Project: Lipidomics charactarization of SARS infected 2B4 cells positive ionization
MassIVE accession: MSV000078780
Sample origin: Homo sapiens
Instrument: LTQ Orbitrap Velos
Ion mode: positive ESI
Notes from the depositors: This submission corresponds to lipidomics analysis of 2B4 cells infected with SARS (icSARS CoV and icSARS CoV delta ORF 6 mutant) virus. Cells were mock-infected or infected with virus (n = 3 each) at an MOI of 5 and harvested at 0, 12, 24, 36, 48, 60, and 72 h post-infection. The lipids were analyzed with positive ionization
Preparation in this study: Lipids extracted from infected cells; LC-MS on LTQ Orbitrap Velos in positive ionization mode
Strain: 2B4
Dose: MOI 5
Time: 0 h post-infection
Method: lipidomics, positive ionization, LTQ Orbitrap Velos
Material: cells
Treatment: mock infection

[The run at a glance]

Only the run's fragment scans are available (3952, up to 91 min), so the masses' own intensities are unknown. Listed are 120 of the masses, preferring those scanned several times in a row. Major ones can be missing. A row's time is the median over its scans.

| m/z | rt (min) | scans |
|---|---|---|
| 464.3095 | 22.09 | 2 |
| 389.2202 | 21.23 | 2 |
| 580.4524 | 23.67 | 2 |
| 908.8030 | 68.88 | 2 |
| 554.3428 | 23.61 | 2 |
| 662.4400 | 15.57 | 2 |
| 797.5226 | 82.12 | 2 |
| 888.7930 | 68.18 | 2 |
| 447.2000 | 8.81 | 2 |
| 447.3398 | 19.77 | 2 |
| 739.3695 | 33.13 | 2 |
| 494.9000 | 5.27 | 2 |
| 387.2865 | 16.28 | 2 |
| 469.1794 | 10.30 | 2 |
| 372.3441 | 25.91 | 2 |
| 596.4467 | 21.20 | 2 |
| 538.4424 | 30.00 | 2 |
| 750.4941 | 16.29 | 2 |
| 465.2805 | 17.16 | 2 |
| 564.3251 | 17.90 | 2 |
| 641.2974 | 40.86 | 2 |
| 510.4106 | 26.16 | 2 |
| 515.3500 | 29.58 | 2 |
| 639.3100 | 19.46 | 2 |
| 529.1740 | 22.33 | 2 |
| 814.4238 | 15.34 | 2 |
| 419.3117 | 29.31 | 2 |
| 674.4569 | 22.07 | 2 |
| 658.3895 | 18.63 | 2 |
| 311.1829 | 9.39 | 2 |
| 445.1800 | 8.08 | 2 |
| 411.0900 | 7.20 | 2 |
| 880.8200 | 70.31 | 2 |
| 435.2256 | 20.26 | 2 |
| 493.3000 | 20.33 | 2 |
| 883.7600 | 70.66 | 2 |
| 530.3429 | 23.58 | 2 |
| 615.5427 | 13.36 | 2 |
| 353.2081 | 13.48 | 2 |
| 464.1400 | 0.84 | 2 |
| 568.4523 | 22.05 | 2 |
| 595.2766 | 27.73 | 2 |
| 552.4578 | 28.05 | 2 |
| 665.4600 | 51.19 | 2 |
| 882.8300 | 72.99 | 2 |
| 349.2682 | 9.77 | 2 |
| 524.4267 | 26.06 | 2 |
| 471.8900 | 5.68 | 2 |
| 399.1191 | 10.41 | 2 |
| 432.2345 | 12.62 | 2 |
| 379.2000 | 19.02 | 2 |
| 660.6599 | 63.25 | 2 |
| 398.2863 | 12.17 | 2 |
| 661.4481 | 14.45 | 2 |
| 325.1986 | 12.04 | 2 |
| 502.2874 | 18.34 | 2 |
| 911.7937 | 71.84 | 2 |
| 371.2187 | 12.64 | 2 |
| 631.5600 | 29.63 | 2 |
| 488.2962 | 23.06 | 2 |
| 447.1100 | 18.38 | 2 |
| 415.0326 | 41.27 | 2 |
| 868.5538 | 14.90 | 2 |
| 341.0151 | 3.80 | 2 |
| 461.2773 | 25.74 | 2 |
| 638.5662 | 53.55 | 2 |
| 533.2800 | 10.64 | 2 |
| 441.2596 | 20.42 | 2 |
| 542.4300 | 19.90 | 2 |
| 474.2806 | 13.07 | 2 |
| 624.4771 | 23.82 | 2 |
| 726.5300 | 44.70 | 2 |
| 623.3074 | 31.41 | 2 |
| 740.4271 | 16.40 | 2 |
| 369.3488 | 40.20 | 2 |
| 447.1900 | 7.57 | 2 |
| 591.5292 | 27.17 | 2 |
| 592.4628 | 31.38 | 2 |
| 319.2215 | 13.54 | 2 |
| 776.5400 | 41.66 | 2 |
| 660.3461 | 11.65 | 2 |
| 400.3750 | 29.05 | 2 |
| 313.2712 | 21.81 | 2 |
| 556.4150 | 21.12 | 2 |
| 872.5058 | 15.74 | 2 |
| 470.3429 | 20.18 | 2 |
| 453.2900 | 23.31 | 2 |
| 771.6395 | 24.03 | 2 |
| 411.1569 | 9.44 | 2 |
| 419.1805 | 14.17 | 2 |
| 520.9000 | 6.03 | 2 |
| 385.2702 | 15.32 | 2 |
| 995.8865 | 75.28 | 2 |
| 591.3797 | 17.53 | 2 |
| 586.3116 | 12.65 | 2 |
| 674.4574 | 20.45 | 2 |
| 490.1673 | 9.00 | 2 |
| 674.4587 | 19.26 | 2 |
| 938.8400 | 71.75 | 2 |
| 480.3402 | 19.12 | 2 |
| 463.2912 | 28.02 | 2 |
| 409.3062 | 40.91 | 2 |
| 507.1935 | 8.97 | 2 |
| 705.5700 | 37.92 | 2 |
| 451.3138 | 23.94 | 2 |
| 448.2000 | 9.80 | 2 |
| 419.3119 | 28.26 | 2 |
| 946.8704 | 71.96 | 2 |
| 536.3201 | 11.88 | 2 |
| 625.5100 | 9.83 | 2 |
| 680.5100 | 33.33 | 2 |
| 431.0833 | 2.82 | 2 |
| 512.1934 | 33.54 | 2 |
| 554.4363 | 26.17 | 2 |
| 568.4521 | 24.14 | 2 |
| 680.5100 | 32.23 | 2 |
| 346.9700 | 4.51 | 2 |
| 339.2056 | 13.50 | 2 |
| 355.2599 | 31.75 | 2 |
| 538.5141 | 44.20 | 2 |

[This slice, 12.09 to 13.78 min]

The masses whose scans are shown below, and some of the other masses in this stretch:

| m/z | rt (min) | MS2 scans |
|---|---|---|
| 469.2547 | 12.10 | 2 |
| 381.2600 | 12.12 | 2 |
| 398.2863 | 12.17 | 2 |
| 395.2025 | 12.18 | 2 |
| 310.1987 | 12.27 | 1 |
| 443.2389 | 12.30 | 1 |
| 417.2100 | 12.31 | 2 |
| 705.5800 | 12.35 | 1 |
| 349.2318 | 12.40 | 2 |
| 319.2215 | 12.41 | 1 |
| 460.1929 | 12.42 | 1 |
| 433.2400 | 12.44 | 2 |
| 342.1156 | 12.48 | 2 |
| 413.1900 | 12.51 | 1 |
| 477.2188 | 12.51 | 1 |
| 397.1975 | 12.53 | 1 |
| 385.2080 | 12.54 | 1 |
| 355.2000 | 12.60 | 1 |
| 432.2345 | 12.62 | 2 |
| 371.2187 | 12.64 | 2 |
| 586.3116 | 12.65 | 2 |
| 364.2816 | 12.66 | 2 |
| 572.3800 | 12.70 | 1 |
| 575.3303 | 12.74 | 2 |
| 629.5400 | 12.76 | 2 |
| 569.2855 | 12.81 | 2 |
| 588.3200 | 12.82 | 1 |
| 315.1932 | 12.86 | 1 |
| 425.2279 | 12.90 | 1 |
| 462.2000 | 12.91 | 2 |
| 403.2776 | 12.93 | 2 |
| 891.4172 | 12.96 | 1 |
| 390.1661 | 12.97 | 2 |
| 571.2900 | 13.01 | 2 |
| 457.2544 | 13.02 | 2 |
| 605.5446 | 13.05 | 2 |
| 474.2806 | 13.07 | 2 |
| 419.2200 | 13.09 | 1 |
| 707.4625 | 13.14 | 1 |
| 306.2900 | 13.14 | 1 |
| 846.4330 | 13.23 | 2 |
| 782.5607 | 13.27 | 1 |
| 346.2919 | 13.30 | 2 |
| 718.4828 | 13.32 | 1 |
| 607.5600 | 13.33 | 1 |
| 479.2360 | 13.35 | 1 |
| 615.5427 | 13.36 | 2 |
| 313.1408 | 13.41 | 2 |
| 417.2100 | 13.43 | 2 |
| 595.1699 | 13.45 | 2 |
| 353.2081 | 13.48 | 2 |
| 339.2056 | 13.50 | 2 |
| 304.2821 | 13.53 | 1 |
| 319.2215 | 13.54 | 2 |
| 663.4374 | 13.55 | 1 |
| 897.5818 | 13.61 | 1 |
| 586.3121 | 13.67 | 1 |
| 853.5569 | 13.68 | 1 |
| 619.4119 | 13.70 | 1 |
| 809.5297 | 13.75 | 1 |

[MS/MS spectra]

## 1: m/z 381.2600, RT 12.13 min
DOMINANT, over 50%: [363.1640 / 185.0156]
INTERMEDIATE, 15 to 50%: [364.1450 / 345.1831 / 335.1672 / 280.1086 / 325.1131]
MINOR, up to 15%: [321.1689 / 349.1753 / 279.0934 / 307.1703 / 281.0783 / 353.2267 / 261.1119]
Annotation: Ion formula probably C22H37O5+. This ion alone may not settle the call. Some main peaks are unassigned, so the spectrum may be mixed.

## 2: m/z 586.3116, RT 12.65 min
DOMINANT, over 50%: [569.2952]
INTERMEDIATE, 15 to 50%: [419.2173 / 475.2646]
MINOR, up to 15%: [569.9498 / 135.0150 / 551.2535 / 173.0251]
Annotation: Composition C36H44NO6+; not identified further. This scan alone may not settle the call.

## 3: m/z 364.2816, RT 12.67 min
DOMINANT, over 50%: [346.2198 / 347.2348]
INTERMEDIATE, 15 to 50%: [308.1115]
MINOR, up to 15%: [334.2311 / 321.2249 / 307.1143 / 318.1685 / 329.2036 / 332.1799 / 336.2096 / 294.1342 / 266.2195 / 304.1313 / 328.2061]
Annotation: Ion formula probably C22H38NO3+. Some main peaks are unassigned, so the spectrum may be mixed.

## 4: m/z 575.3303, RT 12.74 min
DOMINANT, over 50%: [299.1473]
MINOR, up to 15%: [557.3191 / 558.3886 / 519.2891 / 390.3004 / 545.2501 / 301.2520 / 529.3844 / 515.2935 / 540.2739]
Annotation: Ion formula probably C34H48NaO6+. This scan alone may not settle the call.
Assigned peaks:
  299.1473 C15H23O6+
  557.3191 C34H46NaO5+

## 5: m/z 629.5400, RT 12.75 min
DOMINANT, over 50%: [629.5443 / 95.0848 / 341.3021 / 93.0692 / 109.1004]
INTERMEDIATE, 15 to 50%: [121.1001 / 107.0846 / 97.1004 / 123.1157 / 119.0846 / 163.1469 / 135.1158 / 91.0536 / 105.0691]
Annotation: By mass alone: 163.1469 C12H19+, 135.1158 C10H15+, 123.1157 C9H15+, 121.1001 C9H13+, 119.0846 C9H11+, 109.1004 C8H13+, 107.0846 C8H11+, 105.0691 C8H9+, 97.1004 C7H13+, 95.0848 C7H11+, 93.0692 C7H9+, 91.0536 C7H7+. Formula: undetermined. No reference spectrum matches.

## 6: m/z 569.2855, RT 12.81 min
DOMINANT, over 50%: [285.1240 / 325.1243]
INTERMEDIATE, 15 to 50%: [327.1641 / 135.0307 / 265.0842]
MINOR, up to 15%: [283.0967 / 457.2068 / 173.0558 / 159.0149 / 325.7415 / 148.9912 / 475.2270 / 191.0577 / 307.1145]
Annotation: Ion formula probably C36H41O6+. This scan alone may not settle the call.

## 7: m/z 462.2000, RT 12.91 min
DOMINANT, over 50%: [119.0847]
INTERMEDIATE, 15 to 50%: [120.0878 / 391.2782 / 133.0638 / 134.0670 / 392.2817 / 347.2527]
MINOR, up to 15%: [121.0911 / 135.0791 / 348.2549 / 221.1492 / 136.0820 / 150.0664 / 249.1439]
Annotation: Ion formula probably C26H28N3O5+. This scan alone may not settle the call.
Assigned peaks:
  119.0847 C9H11+
  133.0638 C9H9O+
  135.0791 C9H11O+

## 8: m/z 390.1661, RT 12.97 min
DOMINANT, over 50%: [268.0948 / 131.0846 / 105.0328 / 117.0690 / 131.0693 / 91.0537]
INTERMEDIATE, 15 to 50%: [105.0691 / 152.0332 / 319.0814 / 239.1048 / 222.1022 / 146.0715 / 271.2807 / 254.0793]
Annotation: Ion C24H24NO4+, likely [M+H]+ of C24H23NO4; structure open.
Assigned peaks:
  91.0537 C7H7+
  105.0328 C7H5O+
  105.0691 C8H9+
  117.0690 C9H9+
  131.0693 C6H11O3+
  131.0846 C10H11+
  146.0715 C10H10O+•
  152.0332 C7H6NO3+
  222.1022 C16H14O+•
  239.1048 C16H15O2+
  254.0793 C15H12NO3+
  268.0948 C16H14NO3+
  319.0814 C19H13NO4+•

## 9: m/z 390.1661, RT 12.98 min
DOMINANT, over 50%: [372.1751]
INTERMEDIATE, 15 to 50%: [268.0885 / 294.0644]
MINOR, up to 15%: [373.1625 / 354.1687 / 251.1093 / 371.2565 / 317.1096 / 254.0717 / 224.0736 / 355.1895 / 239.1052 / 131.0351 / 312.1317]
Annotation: Composition C24H24NO4+; not identified further. This scan alone may not settle the call.

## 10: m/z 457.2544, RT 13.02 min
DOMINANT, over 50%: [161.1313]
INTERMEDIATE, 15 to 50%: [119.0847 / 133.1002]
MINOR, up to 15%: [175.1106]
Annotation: Ion formula probably C27H37O6+. This scan alone may not settle the call.
Assigned peaks:
  119.0847 C9H11+
  133.1002 C10H13+
  161.1313 C12H17+

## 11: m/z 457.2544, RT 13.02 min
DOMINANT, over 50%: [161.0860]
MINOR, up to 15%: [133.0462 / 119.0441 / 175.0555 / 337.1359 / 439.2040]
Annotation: Ion formula probably C27H37O6+. This scan alone may not settle the call. Some main peaks are unassigned, so the spectrum may be mixed.

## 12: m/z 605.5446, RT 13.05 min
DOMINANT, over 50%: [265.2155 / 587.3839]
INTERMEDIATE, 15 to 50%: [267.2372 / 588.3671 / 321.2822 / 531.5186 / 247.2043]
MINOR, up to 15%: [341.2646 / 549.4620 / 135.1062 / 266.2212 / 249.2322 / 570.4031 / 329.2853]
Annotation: Composition C39H73O4+; not identified further. This scan alone may not settle the call.

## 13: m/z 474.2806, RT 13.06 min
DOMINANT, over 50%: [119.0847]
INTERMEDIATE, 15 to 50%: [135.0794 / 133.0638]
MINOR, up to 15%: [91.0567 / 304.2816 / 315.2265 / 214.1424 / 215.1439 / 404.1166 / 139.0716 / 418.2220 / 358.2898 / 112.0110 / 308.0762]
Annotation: Ion formula probably C27H40NO6+. This scan alone may not settle the call.
Assigned peaks:
  119.0847 C9H11+
  133.0638 C9H9O+
  135.0794 C9H11O+
  214.1424 C11H20NO3+

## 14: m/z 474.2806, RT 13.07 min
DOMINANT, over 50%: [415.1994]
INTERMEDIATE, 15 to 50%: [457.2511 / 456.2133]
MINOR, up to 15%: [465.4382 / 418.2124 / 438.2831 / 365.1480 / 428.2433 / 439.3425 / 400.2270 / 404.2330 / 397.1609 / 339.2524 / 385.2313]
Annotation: Ion formula probably C27H40NO6+. This scan alone may not settle the call.

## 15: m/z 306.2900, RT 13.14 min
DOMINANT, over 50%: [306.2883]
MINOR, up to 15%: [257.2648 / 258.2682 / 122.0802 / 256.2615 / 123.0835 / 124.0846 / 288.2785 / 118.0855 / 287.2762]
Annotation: Formula: undetermined. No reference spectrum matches.

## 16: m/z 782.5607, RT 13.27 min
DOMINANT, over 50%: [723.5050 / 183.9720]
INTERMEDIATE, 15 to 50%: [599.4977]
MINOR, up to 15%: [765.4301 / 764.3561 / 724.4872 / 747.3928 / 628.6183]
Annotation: Ion formula probably C42H82NNaO8P+. Some main peaks are unassigned, so the spectrum may be mixed.

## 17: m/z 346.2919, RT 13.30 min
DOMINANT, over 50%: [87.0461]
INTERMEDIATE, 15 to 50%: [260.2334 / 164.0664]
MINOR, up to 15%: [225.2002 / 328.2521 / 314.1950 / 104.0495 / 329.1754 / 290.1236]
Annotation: Composition C19H40NO4+; not identified further. This scan alone may not settle the call. Some main peaks are unassigned, so the spectrum may be mixed.

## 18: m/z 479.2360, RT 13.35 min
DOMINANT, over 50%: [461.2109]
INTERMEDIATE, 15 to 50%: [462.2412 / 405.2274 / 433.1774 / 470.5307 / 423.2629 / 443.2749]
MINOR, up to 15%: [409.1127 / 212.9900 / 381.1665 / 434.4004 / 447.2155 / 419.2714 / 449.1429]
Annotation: Ion formula probably C27H36NaO6+. This ion alone may not settle the call.

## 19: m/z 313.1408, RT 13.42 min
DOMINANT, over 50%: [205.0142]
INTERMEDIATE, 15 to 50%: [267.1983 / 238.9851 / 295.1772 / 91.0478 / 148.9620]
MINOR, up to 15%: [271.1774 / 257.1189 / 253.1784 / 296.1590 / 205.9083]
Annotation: Composition C19H21O4+; not identified further. This scan alone may not settle the call. Some main peaks are unassigned, so the spectrum may be mixed.

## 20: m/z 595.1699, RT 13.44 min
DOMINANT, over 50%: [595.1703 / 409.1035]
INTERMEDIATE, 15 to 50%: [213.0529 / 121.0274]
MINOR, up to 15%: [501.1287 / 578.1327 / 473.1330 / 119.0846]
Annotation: Ion formula probably C38H27O7+.
Assigned peaks:
  121.0274 C7H5O2+
  213.0529 C13H9O3+
  409.1035 C26H17O5+
  501.1287 C32H21O6+
  595.1703 precursor

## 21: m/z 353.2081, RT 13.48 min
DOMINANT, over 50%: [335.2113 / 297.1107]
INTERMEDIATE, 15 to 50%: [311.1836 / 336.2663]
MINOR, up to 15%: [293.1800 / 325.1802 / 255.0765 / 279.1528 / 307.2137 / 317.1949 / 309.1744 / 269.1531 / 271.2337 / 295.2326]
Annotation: Ion formula probably C23H29O3+. This scan alone may not settle the call. Some main peaks are unassigned, so the spectrum may be mixed.

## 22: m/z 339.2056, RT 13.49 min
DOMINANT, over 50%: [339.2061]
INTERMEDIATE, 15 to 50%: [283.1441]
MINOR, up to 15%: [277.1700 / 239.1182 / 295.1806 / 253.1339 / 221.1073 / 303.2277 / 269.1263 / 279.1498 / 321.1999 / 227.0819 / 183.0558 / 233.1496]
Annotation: Losses from the precursor: C4H8 to 283.1441. Ranked ion formulas (unconfirmed): C19H32O3P+, score 0.23; C20H32ClO2+, score 0.11. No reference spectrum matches.

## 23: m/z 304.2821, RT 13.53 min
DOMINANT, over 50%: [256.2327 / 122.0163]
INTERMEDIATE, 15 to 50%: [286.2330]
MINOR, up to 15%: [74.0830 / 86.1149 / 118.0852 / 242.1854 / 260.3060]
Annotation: Ion formula probably C17H38NO3+. This scan alone may not settle the call.

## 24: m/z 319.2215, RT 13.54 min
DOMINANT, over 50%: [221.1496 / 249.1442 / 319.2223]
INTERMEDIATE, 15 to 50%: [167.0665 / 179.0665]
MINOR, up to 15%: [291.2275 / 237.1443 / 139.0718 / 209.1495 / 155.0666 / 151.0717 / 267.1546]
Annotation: Losses from the precursor: CO to 291.2275. Ranked ion formulas (unconfirmed): C18H32NaO3+, score 0.12. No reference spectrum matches.

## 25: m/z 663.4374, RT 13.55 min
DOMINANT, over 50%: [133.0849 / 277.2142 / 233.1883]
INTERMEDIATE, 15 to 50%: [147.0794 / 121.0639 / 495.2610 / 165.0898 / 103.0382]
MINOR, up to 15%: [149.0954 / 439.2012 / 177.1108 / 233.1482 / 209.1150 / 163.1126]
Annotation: By mass alone: 149.0954 C10H13O+, 121.0639 C8H9O+, 103.0382 C4H7O3+. Ranked ion formulas (unconfirmed): C33H63N2O11+, score 0.13. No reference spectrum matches.

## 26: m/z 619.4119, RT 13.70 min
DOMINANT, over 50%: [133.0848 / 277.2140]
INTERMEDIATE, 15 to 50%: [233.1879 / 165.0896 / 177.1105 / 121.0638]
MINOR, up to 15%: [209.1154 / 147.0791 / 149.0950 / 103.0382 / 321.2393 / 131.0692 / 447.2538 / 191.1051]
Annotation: By mass alone: 103.0382 C4H7O3+. Ranked ion formulas (unconfirmed): C31H59N2O10+, score 0.24. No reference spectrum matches.

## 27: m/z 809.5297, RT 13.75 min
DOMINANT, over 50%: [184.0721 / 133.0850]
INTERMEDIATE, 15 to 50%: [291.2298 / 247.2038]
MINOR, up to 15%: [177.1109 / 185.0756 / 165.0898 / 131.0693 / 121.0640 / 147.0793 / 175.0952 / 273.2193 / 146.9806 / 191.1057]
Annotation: By mass alone: 133.0850 C6H13O3+, 121.0640 C8H9O+. Formula: undetermined. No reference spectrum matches.

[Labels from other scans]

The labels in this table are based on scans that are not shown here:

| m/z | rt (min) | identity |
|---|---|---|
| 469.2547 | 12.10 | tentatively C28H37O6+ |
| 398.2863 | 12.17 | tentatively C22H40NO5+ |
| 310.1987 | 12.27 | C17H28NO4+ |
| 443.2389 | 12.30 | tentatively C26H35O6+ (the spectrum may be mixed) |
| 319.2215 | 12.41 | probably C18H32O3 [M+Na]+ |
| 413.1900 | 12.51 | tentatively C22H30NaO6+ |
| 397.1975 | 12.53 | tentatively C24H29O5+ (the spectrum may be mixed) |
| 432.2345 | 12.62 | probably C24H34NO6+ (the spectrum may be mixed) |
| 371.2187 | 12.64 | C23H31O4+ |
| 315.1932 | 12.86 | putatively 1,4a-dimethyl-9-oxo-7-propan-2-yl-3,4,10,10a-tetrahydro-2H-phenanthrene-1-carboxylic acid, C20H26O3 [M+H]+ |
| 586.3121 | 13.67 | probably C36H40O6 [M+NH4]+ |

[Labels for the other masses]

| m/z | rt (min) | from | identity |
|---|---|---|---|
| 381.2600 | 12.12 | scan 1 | tentatively C22H37O5+ (the spectrum may be mixed) |
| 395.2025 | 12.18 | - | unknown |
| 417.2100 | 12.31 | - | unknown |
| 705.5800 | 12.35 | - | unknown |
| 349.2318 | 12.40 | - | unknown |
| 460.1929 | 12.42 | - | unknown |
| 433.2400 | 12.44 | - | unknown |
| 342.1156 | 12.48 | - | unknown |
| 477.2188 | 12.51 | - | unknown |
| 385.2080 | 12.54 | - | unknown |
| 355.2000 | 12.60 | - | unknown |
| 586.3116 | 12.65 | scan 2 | probably C36H44NO6+ |
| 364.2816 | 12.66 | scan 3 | tentatively C22H38NO3+ (the spectrum may be mixed) |
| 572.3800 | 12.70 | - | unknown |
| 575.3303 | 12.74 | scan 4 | tentatively C34H48NaO6+ |
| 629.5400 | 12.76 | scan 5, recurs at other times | unknown (perhaps background, or a peak's tail) |
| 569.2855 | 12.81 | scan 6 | tentatively C36H41O6+ |
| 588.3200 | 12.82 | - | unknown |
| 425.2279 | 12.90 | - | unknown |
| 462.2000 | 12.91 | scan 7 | tentatively C26H28N3O5+ |
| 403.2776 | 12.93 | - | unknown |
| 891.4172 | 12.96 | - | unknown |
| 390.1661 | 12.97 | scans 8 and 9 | probably C24H23NO4 [M+H]+ |
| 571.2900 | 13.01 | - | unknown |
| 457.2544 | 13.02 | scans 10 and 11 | tentatively C27H37O6+ |
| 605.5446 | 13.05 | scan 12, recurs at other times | probably C39H73O4+ (perhaps background, or a peak's tail) |
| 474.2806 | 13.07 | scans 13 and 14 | tentatively C27H40NO6+ |
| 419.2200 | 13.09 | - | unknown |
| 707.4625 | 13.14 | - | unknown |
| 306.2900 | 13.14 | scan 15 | unknown |
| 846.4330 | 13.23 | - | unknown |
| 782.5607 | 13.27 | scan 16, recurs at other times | tentatively C42H82NNaO8P+ (the spectrum may be mixed) (perhaps background, or a peak's tail) |
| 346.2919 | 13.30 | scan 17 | probably C19H40NO4+ (the spectrum may be mixed) |
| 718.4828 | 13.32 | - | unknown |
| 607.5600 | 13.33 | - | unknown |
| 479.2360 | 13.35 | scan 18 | tentatively C27H36NaO6+ |
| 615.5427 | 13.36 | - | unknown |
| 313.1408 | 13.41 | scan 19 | probably C19H21O4+ (the spectrum may be mixed) |
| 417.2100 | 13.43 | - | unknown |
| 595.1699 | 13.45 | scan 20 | tentatively C38H27O7+ |
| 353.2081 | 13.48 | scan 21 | tentatively C23H29O3+ (the spectrum may be mixed) |
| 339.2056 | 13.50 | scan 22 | unknown |
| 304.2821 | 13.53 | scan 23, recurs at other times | tentatively C17H38NO3+ (perhaps background, or a peak's tail) |
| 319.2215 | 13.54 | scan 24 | unknown |
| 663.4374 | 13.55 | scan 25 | unknown |
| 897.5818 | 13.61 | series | probably a PEG-type polymer or detergent, in a series 44.026 Da apart in neutral mass |
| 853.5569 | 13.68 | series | probably a PEG-type polymer or detergent, in a series 44.026 Da apart in neutral mass |
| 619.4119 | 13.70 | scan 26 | unknown |
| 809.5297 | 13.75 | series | probably a PEG-type polymer or detergent, in a series 44.026 Da apart in neutral mass |